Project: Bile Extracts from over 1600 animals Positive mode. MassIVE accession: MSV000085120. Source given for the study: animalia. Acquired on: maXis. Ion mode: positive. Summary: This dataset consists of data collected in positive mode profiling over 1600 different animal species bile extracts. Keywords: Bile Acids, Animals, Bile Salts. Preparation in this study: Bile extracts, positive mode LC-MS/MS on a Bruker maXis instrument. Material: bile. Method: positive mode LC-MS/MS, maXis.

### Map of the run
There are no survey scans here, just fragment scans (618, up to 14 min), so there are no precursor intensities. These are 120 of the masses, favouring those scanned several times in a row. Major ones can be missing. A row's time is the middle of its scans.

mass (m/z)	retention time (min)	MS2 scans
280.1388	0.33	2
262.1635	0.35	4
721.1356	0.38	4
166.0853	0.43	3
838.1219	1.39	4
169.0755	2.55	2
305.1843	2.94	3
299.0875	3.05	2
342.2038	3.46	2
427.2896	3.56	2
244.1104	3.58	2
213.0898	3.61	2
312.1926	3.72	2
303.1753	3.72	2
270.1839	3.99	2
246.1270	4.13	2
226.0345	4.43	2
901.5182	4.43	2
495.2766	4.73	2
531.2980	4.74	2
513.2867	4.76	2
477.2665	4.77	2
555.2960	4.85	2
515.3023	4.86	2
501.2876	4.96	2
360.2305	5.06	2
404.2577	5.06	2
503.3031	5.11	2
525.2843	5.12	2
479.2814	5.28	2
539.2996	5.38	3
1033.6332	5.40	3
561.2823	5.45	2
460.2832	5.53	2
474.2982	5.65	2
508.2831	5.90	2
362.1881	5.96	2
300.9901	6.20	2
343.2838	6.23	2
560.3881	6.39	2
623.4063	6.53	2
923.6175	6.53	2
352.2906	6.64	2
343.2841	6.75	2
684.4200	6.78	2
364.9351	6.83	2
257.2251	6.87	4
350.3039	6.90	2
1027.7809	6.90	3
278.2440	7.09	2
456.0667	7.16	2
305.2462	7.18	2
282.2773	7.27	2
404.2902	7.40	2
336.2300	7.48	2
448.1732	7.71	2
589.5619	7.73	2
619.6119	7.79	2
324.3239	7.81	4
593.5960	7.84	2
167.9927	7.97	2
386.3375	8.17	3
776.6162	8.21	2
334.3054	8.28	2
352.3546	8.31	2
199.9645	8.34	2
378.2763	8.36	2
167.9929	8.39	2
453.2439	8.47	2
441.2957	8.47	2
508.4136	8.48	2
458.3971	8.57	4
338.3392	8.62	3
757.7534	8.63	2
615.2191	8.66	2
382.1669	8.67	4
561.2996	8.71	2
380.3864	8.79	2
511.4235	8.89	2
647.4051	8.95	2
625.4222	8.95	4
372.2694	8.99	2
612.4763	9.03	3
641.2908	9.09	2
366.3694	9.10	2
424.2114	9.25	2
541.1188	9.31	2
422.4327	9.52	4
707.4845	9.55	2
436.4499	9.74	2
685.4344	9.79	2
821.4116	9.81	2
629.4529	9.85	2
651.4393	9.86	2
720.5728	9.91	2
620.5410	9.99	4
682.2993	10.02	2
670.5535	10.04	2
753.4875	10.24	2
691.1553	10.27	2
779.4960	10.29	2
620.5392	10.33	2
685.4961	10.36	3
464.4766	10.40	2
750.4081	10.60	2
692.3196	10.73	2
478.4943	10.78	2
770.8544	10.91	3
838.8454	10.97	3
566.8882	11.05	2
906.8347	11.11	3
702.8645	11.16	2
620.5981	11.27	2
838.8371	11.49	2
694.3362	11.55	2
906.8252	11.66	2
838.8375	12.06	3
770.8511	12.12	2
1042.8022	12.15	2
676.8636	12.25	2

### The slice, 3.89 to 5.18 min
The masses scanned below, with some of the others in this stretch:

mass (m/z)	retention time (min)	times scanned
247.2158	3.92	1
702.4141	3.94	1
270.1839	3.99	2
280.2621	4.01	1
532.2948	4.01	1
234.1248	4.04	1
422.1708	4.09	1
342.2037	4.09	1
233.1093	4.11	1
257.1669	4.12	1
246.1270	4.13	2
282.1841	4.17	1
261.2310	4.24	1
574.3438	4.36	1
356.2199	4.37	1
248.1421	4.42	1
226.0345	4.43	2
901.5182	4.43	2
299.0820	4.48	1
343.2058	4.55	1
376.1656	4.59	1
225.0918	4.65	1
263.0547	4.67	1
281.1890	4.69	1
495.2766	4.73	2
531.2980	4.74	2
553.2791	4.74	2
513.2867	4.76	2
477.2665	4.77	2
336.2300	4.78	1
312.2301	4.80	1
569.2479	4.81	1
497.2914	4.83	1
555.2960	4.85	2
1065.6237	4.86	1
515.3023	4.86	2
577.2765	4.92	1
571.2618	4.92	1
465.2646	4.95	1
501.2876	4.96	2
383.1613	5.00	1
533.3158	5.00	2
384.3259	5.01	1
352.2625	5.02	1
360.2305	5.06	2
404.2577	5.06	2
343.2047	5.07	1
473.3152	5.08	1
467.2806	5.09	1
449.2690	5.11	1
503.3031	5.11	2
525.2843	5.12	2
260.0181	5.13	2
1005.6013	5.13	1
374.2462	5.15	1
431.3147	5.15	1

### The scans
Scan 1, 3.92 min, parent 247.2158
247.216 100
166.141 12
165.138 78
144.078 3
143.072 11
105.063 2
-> Ion formula probably C16H27N2+.
Peaks: 247.216 precursor; 165.138 C10H17N2+

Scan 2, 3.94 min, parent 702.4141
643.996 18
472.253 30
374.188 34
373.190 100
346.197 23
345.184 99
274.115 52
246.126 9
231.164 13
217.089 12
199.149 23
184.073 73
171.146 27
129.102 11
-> Level 4: C39H61NO8P+.
Peaks: 373.190 C22H30O3P+; 346.197 C13H33NO7P+; 199.149 C15H19+; 184.073 C5H15NO4P+

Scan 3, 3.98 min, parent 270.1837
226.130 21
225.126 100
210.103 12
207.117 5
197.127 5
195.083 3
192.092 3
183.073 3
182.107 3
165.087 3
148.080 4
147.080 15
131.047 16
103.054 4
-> Ion formula C18H24NO+; adduct and structure open.
Peaks: 225.126 C16H17O+; 207.117 C16H15+; 147.080 C10H11O+

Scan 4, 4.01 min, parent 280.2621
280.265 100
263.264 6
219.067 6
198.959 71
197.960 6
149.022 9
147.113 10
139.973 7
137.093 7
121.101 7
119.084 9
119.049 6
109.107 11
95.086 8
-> Low-mass fragments fit 121.101 C9H13+, 95.086 C7H11+. No confident formula. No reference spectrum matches.

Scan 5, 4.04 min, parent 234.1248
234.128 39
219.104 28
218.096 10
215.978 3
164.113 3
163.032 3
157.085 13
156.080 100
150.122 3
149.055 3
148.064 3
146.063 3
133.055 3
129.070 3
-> Losses from the precursor: C6H6 to 156.080. Candidate ion formulas, none certain: C17H16N+, score 0.35; C10H21NO3P+, score 0.10. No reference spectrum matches.

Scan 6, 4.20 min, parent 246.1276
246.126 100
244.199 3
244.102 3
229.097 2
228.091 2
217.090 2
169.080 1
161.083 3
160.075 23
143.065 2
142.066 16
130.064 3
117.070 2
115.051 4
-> Low-mass fragments fit 142.066 C10H8N+, 117.070 C9H9+. No confident formula. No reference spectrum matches.

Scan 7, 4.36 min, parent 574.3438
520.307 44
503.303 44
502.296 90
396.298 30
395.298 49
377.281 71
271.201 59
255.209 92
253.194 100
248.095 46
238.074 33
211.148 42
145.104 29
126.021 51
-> [M+H]+ of C29H51NO8S; probably CC(CCC(O)C(C)C(=O)NCCS(=O)(=O)O)C1CCC2C3C(O)CC4CC(O)CCC4(C)C3CC(O)C12C or a near isomer.
Peaks: 520.307 C29H46NO5S+; 503.303 C26H47O7S+; 502.296 C29H44NO4S+; 396.298 C19H42NO7+; 377.281 C27H37O+; 255.209 C19H27+; 253.194 C19H25+; 248.095 C10H18NO4S+; 238.074 C8H16NO5S+; 211.148 C16H19+; 145.104 C8H17S+; 126.021 C2H8NO3S+

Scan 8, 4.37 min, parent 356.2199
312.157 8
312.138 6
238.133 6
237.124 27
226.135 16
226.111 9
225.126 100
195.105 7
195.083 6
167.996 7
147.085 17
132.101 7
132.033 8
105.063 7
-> Ion formula probably C22H30NO3+.
Peaks: 312.157 C19H22NO3+; 225.126 C16H17O+; 132.101 C6H14NO2+

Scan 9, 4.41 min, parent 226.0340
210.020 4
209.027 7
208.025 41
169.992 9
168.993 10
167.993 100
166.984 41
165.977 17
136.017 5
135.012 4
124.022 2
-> C10H12NOS2+; most likely C10H11NOS2 as [M+H]+. No structure assigned.
Ranked candidates for C10H11NOS2 [M+H]+: 50% 1-(1,3-benzothiazol-2-ylsulfanyl)propan-2-ol, CC(O)CSc1nc2ccccc2s1; 6% 3-(1,3-benzothiazol-2-ylsulfanyl)propan-1-ol, OCCCSc1nc2ccccc2s1; 44% something else
Peaks: 208.025 C10H10NS2+; 167.993 C7H6NS2+; 165.977 C7H4NS2+

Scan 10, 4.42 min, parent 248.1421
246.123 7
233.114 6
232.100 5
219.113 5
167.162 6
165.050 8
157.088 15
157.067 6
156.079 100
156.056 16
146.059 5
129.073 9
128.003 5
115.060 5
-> Candidate ion formulas, none certain: C18H18N+, score 0.19. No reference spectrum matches.

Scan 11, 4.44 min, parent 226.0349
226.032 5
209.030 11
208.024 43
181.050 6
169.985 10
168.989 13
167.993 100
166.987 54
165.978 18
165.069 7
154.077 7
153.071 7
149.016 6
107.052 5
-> Ion formula probably C10H12NOS2+. This spectrum alone may not be enough to confirm it.
Ranked candidates for C10H11NOS2 [M+H]+: 32% 1-(1,3-benzothiazol-2-ylsulfanyl)propan-2-ol, CC(O)CSc1nc2ccccc2s1; 4% 3-(1,3-benzothiazol-2-ylsulfanyl)propan-1-ol, OCCCSc1nc2ccccc2s1; 64% something else
Peaks: 208.024 C10H10NS2+; 167.993 C7H6NS2+; 165.978 C7H4NS2+

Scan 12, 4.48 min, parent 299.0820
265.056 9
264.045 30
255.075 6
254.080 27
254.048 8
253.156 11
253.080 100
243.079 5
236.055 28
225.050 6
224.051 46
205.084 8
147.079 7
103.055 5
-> Losses from the precursor: H2O + NH3 to 264.045, C2H5NO2 to 224.051. No confident formula. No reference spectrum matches.

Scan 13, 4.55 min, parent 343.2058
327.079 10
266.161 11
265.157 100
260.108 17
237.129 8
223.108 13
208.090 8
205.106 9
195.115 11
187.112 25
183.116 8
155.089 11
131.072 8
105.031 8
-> Losses from the precursor: C6H6 to 265.157. Candidate ion formulas, none certain: C17H31N2O3S+, score 0.09. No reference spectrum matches.

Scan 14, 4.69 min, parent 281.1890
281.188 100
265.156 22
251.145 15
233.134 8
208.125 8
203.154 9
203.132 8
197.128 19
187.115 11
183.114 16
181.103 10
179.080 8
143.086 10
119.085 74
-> Ion formula probably C20H25O+.
Peaks: 281.188 precursor; 265.156 C19H21O+; 251.145 C18H19O+; 233.134 C18H17+; 143.086 C11H11+; 119.085 C9H11+

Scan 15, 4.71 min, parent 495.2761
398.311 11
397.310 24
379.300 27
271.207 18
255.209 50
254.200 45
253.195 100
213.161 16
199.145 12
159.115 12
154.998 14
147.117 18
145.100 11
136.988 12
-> Ion formula C27H43O6S+; adduct and structure open.
Peaks: 397.310 C27H41O2+; 379.300 C24H43OS+; 255.209 C19H27+; 253.195 C19H25+; 147.117 C11H15+; 145.100 C11H13+

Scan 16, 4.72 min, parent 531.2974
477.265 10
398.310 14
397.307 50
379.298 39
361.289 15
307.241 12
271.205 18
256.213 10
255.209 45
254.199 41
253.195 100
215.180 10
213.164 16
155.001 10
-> Ion formula C27H47O8S+; adduct and structure open. Class: Steroids and steroid derivatives.
Peaks: 477.265 C27H41O5S+; 361.289 C24H41S+; 271.205 C19H27O+; 255.209 C19H27+; 253.195 C19H25+; 215.180 C16H23+; 213.164 C16H21+; 155.001 C3H7O5S+

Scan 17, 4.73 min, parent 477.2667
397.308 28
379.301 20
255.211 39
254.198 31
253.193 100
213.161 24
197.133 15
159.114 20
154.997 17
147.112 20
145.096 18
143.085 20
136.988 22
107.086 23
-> Ion formula probably C27H41O5S+. This ion alone may not settle the call.
Peaks: 397.308 C27H41O2+; 379.301 C27H39O+; 253.193 C19H25+; 197.133 C15H17+; 143.085 C11H11+; 107.086 C8H11+

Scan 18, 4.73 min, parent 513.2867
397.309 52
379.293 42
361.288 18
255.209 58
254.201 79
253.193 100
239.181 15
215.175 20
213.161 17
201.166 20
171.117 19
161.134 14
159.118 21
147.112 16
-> Ion formula probably C27H45O7S+.
Peaks: 255.209 C19H27+; 253.193 C19H25+; 201.166 C12H25S+; 171.117 C13H15+; 161.134 C9H21S+; 159.118 C12H15+

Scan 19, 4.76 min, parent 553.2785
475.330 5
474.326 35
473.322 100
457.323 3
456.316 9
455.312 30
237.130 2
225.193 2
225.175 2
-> C27H46NaO8S+; most likely C27H46O8S as [M+Na]+. No structure assigned.
Peaks: 473.322 C27H46NaO5+; 455.312 C27H44NaO4+

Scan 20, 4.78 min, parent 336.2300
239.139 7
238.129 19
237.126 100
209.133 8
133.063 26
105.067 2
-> Candidate ion formulas, none certain: C23H30NO+, score 0.62. The first would be C23H29NO as [M+H]+. Assuming C23H30NO+: peaks explained: 237.126 C17H17O+, 209.133 C16H17+, 133.063 C9H9O+. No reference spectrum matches.

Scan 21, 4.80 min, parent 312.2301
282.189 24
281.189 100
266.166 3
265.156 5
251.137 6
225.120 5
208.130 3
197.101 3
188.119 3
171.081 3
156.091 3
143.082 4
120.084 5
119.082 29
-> Losses from the precursor: CH5N to 281.189. Candidate ion formulas, none certain: C21H30NO+, score 0.12. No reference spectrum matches.

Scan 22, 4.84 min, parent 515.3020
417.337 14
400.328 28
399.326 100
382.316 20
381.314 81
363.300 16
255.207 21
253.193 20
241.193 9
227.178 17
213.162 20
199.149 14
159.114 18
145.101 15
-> C27H48O8S, [M+H-H2O]+, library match (level 2). SMILES CC(CCCC(C)(O)COS(=O)(=O)O)C1CCC2C3C(O)CC4CC(O)CCC4(C)C3CC(O)C12C.
Peaks: 417.337 C27H45O3+; 399.326 C24H47O2S+; 253.193 C19H25+; 241.193 C18H25+; 227.178 C17H23+; 213.162 C16H21+; 199.149 C15H19+; 145.101 C11H13+

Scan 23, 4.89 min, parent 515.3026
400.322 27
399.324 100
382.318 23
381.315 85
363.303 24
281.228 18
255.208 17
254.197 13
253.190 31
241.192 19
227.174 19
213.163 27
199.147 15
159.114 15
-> Ion formula C27H47O7S+; adduct and structure open. Much of the strong signal is not assigned to this ion.

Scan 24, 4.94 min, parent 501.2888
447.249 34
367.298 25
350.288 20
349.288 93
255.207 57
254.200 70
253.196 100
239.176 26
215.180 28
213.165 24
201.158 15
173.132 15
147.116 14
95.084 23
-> Ion formula probably C26H45O7S+. Much of the strong signal is not assigned to this ion.

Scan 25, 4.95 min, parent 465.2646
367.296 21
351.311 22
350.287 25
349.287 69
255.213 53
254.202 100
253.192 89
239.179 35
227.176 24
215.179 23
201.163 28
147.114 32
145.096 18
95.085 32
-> Ion formula probably C26H41O5S+.
Peaks: 367.296 C26H39O+; 255.213 C16H31S+; 253.192 C19H25+; 239.179 C18H23+; 215.179 C16H23+; 201.163 C15H21+; 95.085 C7H11+

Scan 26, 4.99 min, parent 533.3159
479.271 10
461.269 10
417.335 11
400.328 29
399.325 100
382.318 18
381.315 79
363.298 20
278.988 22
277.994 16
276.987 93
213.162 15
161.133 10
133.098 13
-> C27H49O8S+; most likely C27H48O8S as [M+H]+. No structure assigned.
Peaks: 479.271 C23H43O8S+; 461.269 C27H41O4S+; 417.335 C24H49O3S+; 399.325 C24H47O2S+; 381.315 C24H45OS+; 213.162 C16H21+; 161.133 C12H17+

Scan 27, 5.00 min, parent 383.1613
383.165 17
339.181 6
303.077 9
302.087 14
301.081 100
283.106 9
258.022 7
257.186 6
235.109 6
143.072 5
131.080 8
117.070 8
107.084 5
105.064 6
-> Low-mass fragments fit 131.080 C5H11N2O2+, 117.070 C9H9+, 105.064 C3H9N2O2+. No confident formula. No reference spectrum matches.

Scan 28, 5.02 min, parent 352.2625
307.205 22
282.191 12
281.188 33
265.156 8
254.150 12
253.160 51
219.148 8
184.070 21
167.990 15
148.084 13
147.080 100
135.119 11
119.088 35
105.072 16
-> Ion formula probably C24H34NO+.
Peaks: 307.205 C22H27O+; 281.188 C20H25O+; 265.156 C19H21O+; 253.160 C18H21O+; 147.080 C10H11O+

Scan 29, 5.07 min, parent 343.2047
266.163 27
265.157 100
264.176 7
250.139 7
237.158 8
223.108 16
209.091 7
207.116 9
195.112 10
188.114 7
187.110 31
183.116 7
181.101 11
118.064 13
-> Losses from the precursor: C6H6 to 265.157. Candidate ion formulas, none certain: C17H31N2O3S+, score 0.32. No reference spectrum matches.

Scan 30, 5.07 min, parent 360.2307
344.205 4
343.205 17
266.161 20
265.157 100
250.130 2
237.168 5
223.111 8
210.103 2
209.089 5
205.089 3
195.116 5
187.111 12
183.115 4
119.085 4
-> Losses from the precursor: NH3 to 343.205. Candidate ion formulas, none certain: C25H30NO+, score 0.89. The first would be C25H29NO as [M+H]+. Assuming C25H30NO+: assigned ions: 343.205 C25H27O+, 265.157 C19H21O+, 223.111 C16H15O+, 195.116 C15H15+, 187.111 C13H15O+, 183.115 C14H15+, 119.085 C9H11+. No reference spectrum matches.

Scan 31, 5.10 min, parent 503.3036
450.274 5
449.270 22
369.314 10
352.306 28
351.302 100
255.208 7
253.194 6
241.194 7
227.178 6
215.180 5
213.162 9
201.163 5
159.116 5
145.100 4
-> C26H47O7S+; most likely C26H46O7S as [M+H]+. No structure assigned. Much of the strong signal is not assigned to this ion.

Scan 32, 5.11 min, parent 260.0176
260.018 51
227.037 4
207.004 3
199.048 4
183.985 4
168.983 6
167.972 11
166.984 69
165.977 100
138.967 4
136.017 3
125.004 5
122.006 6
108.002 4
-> C13H10NOS2+; most likely C13H9NOS2 as [M+H]+. No structure assigned.
Ranked candidates for C13H9NOS2 [M+H]+: 31% 4-(1,3-benzothiazol-2-ylsulfanyl)phenol, Oc1ccc(Sc2nc3ccccc3s2)cc1; 5% 2-(1,3-benzothiazol-2-ylsulfanyl)phenol, Oc1ccccc1Sc1nc2ccccc2s1; 64% something else
Peaks: 260.018 precursor; 165.977 C7H4NS2+; 125.004 C6H5OS+; 122.006 C6H4NS+

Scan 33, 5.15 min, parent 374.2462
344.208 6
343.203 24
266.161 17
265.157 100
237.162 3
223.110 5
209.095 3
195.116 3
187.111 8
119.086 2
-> Losses from the precursor: CH5N to 343.203. Candidate ion formulas, none certain: C18H36N3O3S+, score 0.16. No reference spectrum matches.

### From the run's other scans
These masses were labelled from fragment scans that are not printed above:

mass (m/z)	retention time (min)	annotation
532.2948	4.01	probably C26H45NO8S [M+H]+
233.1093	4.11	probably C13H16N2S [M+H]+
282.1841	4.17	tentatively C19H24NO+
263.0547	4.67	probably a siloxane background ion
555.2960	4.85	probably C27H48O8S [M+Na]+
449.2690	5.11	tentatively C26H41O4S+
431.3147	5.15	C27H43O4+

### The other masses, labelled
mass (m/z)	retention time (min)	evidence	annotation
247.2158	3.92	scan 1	tentatively C16H27N2+
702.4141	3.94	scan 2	C39H61NO8P+
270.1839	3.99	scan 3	C18H24NO+
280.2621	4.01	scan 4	unknown
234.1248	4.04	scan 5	unknown
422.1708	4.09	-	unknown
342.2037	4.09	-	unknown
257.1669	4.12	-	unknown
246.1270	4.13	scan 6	unknown
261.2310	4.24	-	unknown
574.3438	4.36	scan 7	likely CC(CCC(O)C(C)C(=O)NCCS(=O)(=O)O)C1CCC2C3C(O)CC4CC(O)CCC4(C)C3CC(O)C12C or an isomer, C29H51NO8S [M+H]+
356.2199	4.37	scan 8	tentatively C22H30NO3+
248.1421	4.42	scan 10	unknown
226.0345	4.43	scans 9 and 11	probably C10H11NOS2 [M+H]+
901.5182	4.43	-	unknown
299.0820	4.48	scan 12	unknown
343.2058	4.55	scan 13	unknown
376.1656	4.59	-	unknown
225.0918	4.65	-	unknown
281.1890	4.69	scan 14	tentatively C20H25O+
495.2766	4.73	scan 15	C27H43O6S+
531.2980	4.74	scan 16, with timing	probably [M+H]+ of the molecule that gives 553.2791 (C27H46O8S)
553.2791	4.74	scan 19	probably C27H46O8S [M+Na]+
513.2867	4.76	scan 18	tentatively C27H45O7S+
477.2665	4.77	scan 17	tentatively C27H41O5S+
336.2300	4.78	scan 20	unknown
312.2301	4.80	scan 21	unknown
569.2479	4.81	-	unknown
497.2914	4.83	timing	probably [M+H-2H2O]+ of the molecule that gives 515.3023 (C27H48O8S)
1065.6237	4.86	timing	probably [2M+H]+ of the molecule that gives 515.3023 (C27H48O8S)
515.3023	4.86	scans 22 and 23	putatively CC(CCCC(C)(O)COS(=O)(=O)O)C1CCC2C3C(O)CC4CC(O)CCC4(C)C3CC(O)C12C, C27H48O8S [M+H-H2O]+
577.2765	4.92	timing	probably [M+2Na-H]+ of the molecule that gives 555.2960 (C27H48O8S)
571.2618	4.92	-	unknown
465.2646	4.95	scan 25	tentatively C26H41O5S+
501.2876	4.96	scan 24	tentatively C26H45O7S+ (the spectrum may be mixed)
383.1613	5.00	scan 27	unknown
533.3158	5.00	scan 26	probably C27H48O8S [M+H]+
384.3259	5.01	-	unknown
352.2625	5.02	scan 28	tentatively C24H34NO+
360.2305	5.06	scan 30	unknown
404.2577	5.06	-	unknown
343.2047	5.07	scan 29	unknown
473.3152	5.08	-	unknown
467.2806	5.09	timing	probably [M+H-2H2O]+ of the molecule that gives 503.3031 (C26H46O7S)
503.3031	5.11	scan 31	probably C26H46O7S [M+H]+ (the spectrum may be mixed)
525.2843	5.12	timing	probably [M+Na]+ of the molecule that gives 503.3031 (C26H46O7S)
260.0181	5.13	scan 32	probably C13H9NOS2 [M+H]+
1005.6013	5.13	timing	probably [2M+H]+ of the molecule that gives 503.3031 (C26H46O7S)
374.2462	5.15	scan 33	unknown

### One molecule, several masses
- At 4.74 min, 2 masses probably come from one molecule, C27H46O8S: 553.2791 [M+Na]+ and 531.2980 [M+H]+.
- At 4.85 min, 2 masses probably come from one molecule, C27H48O8S: 555.2960 [M+Na]+ and 577.2765 [M+2Na-H]+.
- At 4.86 min, 3 masses probably come from one molecule, putatively CC(CCCC(C)(O)COS(=O)(=O)O)C1CCC2C3C(O)CC4CC(O)CCC4(C)C3CC(O)C12C (C27H48O8S): 515.3023 [M+H-H2O]+, 497.2914 [M+H-2H2O]+ and 1065.6237 [2M+H]+.
- At 5.11 min, 4 masses probably come from one molecule, C26H46O7S: 503.3031 [M+H]+, 525.2843 [M+Na]+, 467.2806 [M+H-2H2O]+ and 1005.6013 [2M+H]+.